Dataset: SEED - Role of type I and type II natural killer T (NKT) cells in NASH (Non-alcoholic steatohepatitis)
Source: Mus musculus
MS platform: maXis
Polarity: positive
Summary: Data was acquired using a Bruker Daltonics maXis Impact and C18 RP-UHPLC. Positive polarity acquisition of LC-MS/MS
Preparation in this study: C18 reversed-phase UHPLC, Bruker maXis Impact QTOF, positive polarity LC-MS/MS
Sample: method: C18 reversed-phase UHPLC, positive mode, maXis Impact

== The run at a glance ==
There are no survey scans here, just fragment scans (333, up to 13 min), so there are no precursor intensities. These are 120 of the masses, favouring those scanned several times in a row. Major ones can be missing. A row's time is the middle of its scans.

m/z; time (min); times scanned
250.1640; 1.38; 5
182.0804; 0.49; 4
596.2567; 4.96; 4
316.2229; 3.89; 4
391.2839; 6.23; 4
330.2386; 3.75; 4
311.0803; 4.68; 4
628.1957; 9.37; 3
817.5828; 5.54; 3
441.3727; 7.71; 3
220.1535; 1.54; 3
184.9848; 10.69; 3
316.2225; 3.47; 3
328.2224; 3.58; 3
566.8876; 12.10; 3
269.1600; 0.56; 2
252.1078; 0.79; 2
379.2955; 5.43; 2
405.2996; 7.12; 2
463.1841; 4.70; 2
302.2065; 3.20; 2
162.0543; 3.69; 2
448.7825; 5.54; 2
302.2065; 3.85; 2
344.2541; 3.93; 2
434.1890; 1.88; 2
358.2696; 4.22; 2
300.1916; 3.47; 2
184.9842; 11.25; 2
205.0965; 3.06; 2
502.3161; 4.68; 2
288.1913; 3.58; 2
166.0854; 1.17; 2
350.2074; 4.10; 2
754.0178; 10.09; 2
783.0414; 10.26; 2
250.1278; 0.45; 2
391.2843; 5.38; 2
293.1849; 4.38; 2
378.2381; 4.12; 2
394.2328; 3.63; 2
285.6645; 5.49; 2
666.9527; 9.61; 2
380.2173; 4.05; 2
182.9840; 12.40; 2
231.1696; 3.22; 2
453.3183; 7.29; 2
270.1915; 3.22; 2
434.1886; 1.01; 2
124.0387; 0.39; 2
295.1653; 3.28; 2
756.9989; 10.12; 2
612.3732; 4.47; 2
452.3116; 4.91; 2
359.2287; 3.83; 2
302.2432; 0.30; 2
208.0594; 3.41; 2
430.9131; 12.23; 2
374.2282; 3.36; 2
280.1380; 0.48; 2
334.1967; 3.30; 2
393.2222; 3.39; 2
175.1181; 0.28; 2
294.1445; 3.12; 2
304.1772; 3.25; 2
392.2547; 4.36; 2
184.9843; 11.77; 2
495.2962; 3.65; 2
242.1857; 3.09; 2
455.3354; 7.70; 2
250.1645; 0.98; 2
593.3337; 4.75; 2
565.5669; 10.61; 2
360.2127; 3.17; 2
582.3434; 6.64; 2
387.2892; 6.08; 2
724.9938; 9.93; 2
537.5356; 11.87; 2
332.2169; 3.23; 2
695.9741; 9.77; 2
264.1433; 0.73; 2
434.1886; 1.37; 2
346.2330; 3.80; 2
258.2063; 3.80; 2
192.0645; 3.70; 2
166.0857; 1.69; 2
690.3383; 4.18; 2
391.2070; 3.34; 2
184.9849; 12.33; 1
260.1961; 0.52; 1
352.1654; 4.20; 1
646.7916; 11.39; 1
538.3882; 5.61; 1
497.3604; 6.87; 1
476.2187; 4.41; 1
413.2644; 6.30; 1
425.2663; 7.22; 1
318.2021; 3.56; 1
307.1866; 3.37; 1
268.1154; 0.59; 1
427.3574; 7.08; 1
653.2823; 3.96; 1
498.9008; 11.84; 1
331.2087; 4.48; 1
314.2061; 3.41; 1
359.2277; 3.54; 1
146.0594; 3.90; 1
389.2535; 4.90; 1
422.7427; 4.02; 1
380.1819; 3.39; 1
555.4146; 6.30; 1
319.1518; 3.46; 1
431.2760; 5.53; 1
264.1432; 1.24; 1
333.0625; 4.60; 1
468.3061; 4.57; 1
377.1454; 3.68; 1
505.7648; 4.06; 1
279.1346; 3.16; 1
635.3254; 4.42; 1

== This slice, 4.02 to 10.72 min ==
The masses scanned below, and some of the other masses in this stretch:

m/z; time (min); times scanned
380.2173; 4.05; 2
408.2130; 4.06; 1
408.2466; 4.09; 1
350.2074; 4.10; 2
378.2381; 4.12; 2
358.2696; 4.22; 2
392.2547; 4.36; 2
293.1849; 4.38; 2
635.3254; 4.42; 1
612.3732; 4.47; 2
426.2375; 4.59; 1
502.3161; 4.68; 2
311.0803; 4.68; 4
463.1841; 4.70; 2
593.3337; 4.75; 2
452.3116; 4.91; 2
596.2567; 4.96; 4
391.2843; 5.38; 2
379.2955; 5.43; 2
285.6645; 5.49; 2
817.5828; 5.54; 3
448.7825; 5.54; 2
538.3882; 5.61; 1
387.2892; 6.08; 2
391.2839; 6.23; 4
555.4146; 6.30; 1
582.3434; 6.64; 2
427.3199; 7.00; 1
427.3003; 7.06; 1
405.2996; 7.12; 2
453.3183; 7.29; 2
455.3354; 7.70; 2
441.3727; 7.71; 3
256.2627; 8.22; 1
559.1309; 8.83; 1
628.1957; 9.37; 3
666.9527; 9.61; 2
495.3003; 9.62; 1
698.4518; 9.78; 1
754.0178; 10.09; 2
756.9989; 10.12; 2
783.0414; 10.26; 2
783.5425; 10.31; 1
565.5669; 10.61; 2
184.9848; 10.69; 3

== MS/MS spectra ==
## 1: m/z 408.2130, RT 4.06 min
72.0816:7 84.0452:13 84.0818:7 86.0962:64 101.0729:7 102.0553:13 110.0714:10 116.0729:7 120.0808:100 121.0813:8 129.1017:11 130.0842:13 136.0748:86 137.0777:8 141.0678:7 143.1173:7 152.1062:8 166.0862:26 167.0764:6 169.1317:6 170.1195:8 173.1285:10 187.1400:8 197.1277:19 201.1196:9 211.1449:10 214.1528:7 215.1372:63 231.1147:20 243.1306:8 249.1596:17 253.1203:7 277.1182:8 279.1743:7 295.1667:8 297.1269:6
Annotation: [M+H]+ of C20H29N3O6; a weak lead is Glu-Leu-Phe, CC(C)CC(NC(=O)C(N)CCC(=O)O)C(=O)NC(Cc1ccccc1)C(=O)O or something close to it. Class: Polypeptides.
Peak assignments: 72.0816: C4H10N+; 86.0962: C5H12N+; 102.0553: C4H8NO2+; 110.0714: C5H8N3+; 129.1017: C6H13N2O+; 136.0748: C8H10NO+; 143.1173: C7H15N2O+; 152.1062: C9H14NO+; 166.0862: C9H12NO2+; 173.1285: C8H17N2O2+; 197.1277: C10H17N2O2+; 215.1372: C10H19N2O3+; 231.1147: C18H15+; 249.1596: C14H21N2O2+; 253.1203: C17H17O2+; 277.1182: C14H17N2O4+

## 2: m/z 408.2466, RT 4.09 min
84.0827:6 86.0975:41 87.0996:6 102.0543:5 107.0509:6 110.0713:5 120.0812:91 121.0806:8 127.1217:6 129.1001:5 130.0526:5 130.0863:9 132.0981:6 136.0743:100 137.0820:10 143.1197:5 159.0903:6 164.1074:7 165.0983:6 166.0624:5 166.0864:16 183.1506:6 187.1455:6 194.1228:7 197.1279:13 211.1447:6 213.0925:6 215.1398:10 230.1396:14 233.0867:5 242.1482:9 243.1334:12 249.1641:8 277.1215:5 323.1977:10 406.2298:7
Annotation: [M+H]+ of C21H33N3O5; a weak lead is Neurotensin 11-13, CCC(C)C(NC(=O)C(N)Cc1ccc(O)cc1)C(=O)NC(CC(C)C)C(=O)O or something close to it.
Peak assignments: 102.0543: C4H8NO2+; 110.0713: C5H8N3+; 127.1217: C7H15N2+; 130.0863: C6H12NO2+; 136.0743: C8H10NO+; 159.0903: C10H11N2+; 164.1074: C10H14NO+; 166.0864: C9H12NO2+; 197.1279: C10H17N2O2+; 211.1447: C11H19N2O2+; 215.1398: C13H17N3+•; 230.1396: C14H18N2O+•; 242.1482: C11H20N3O3+; 243.1334: C11H19N2O4+; 249.1641: C19H21+

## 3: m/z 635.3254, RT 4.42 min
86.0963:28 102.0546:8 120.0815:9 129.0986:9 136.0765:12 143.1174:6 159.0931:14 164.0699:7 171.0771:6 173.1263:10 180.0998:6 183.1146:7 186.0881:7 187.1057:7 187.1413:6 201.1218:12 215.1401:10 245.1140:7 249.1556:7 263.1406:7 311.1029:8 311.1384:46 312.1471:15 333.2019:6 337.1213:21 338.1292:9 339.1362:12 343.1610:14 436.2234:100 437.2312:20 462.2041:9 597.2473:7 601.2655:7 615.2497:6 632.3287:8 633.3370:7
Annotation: Fragments with one fitting formula: 102.0546 C4H8NO2+, 86.0963 C5H12N+. Commonly read as 86.0963 (leucine or isoleucine immonium), though other structures fit. No formula scored well. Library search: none.

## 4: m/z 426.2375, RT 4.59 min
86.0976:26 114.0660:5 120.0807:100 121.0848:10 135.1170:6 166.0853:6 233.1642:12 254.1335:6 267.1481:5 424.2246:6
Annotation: Likely formula C24H31N3O4 ([M+H]+, ion C24H32N3O4+). Class: Polypeptides.
Peak assignments: 114.0660: C4H8N3O+; 135.1170: C10H15+; 166.0853: C9H12NO2+; 233.1642: C14H21N2O+; 267.1481: C17H19N2O+
Candidates for C24H31N3O4 [M+H]+, with the chance of each: Phe-Leu-Phe, CC(C)CC(NC(=O)C(N)Cc1ccccc1)C(=O)NC(Cc1ccccc1)C(=O)O 25%; Leu-Phe-Phe, CC(C)CC(N)C(=O)NC(Cc1ccccc1)C(=O)NC(Cc1ccccc1)C(=O)O 14%; Phe-Phe-Leu, CC(C)CC(NC(=O)C(Cc1ccccc1)NC(=O)C(N)Cc1ccccc1)C(=O)O 4%; Phe-Ile-Phe, CCC(C)C(NC(=O)C(N)Cc1ccccc1)C(=O)NC(Cc1ccccc1)C(=O)O 3%; none of these 54%

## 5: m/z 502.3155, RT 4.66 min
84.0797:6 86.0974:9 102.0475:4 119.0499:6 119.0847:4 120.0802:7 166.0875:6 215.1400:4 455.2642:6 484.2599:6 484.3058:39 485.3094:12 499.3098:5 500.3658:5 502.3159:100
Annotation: Mass differences fit H2O to 484.3058. Fragments with one fitting formula: 119.0847 C9H11+, 84.0797 C5H10N+. Commonly read as 84.0797 (lysine or pipecolate immonium), though other structures fit. No formula scored well. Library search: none.

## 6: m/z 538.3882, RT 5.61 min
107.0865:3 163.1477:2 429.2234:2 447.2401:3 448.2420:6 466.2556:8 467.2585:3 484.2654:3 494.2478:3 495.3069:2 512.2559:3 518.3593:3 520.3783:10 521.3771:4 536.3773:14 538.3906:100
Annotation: Best ion formula, uncertain: C34H52NO4+. A better scan would help confirm this.

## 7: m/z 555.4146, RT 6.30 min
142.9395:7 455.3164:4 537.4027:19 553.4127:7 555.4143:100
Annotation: Best ion formula, uncertain: C34H55N2O4+.
Peak assignments: 537.4027: C34H53N2O3+ (loss of H2O)

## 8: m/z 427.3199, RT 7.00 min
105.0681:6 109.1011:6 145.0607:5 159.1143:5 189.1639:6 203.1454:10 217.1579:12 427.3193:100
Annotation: Best ion formula, uncertain: C28H43O3+.

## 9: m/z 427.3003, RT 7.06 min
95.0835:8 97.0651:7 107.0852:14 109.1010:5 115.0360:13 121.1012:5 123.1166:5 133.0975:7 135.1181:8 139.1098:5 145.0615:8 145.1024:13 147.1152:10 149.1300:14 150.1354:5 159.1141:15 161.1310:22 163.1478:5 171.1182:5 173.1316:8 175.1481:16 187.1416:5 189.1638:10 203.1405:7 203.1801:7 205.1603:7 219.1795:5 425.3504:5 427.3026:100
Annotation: Fragments with one fitting formula: 173.1316 C13H17+, 163.1478 C12H19+, 123.1166 C9H15+, 121.1012 C9H13+, 109.1010 C8H13+, 107.0852 C8H11+, 97.0651 C6H9O+. No formula scored well. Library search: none.

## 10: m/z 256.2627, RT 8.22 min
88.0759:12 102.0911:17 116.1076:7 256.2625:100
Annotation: [M+H]+ of C16H33NO; probably Palmitamide, CCCCCCCCCCCCCCCC(N)=O or a near isomer. Class: Fatty Acyls.
Peak assignments: 88.0759: C4H10NO+; 102.0911: C5H12NO+; 116.1076: C6H14NO+; 256.2625: C16H34NO+ (precursor)

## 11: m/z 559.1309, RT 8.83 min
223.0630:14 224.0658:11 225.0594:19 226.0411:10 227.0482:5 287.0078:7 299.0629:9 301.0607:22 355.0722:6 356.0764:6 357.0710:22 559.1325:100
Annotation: Likely siloxane background ion. A better scan would help confirm this.

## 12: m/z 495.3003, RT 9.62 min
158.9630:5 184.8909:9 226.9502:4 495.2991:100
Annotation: Ion formula C29H45NaO3P+; adduct and structure open. This ion alone may not settle the call.

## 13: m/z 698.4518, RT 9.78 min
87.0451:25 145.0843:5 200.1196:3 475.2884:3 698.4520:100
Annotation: Likely siloxane background ion. A better scan would help confirm this.

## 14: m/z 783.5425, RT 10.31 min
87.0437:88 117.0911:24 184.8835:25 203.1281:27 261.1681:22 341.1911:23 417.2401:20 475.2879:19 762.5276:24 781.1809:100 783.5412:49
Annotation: Fragments with one fitting formula: 117.0911 C6H13O2+, 87.0437 C4H7O2+. No formula scored well. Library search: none.

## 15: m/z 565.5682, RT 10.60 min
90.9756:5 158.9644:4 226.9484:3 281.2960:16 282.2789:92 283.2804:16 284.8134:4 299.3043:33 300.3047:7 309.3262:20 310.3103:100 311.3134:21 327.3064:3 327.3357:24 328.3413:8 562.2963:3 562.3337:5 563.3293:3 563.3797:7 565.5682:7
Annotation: Best ion formula, uncertain: C36H73N2O2+. The call may need more than this one scan.
Peak assignments: 282.2789: C18H36NO+; 299.3043: C18H39N2O+; 309.3262: C20H41N2+; 310.3103: C20H40NO+; 327.3357: C20H43N2O+; 565.5682: C36H73N2O2+ (precursor)
Candidates for C36H72N2O2 [M+H]+, with the chance of each: N-[2-(hexadecanoylamino)ethyl]octadecanamide, CCCCCCCCCCCCCCCCCC(=O)NCCNC(=O)CCCCCCCCCCCCCCC 8%; CCCCCCCCCCCCCCCC(=O)NCCN(CC)C(=O)CCCCCCCCCCCCCCC (in silico) 4%; none of these 88%

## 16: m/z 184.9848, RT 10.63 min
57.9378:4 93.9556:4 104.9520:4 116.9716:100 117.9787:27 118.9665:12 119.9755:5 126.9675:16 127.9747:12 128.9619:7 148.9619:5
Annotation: Likely inorganic or metal-containing ion.

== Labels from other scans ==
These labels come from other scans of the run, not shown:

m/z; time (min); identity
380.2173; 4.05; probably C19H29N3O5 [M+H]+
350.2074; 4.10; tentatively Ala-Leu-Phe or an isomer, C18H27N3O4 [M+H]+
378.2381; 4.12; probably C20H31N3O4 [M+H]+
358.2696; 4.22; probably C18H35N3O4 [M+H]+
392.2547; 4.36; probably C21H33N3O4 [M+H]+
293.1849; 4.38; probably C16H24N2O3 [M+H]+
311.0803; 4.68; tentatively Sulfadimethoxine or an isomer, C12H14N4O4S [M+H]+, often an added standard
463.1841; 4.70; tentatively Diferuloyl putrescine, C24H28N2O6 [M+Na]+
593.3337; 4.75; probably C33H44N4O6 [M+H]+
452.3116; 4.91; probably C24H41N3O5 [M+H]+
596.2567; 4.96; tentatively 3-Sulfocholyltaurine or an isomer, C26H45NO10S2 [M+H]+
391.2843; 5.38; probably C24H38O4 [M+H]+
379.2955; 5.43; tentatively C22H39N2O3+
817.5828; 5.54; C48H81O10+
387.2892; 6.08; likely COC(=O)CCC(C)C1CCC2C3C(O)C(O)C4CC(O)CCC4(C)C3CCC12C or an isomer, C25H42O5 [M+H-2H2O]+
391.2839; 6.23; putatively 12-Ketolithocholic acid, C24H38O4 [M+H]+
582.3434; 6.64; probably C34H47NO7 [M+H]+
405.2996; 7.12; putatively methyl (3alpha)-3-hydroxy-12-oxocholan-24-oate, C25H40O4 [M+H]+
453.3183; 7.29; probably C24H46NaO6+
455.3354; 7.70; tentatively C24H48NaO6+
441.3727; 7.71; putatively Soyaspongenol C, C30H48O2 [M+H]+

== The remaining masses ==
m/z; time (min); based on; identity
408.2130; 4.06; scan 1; tentatively Glu-Leu-Phe or an isomer, C20H29N3O6 [M+H]+
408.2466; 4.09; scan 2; tentatively Neurotensin 11-13 or an isomer, C21H33N3O5 [M+H]+
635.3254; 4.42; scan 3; not assigned
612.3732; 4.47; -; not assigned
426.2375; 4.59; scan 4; probably C24H31N3O4 [M+H]+
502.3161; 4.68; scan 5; not assigned
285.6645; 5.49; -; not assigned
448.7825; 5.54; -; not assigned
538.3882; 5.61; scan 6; tentatively C34H52NO4+
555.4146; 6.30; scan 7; tentatively C34H55N2O4+
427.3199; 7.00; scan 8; tentatively C28H43O3+
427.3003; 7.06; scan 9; not assigned
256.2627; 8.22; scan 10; likely Palmitamide or an isomer, C16H33NO [M+H]+, usually a lab contaminant
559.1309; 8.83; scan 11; probably a siloxane background ion
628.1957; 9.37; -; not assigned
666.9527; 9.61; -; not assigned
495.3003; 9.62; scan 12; probably C29H45NaO3P+
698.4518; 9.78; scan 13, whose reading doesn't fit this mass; not assigned
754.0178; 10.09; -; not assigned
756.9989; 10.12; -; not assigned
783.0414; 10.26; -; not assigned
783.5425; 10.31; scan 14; not assigned
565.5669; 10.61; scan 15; tentatively C36H73N2O2+
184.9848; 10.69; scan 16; probably an inorganic or metal-containing ion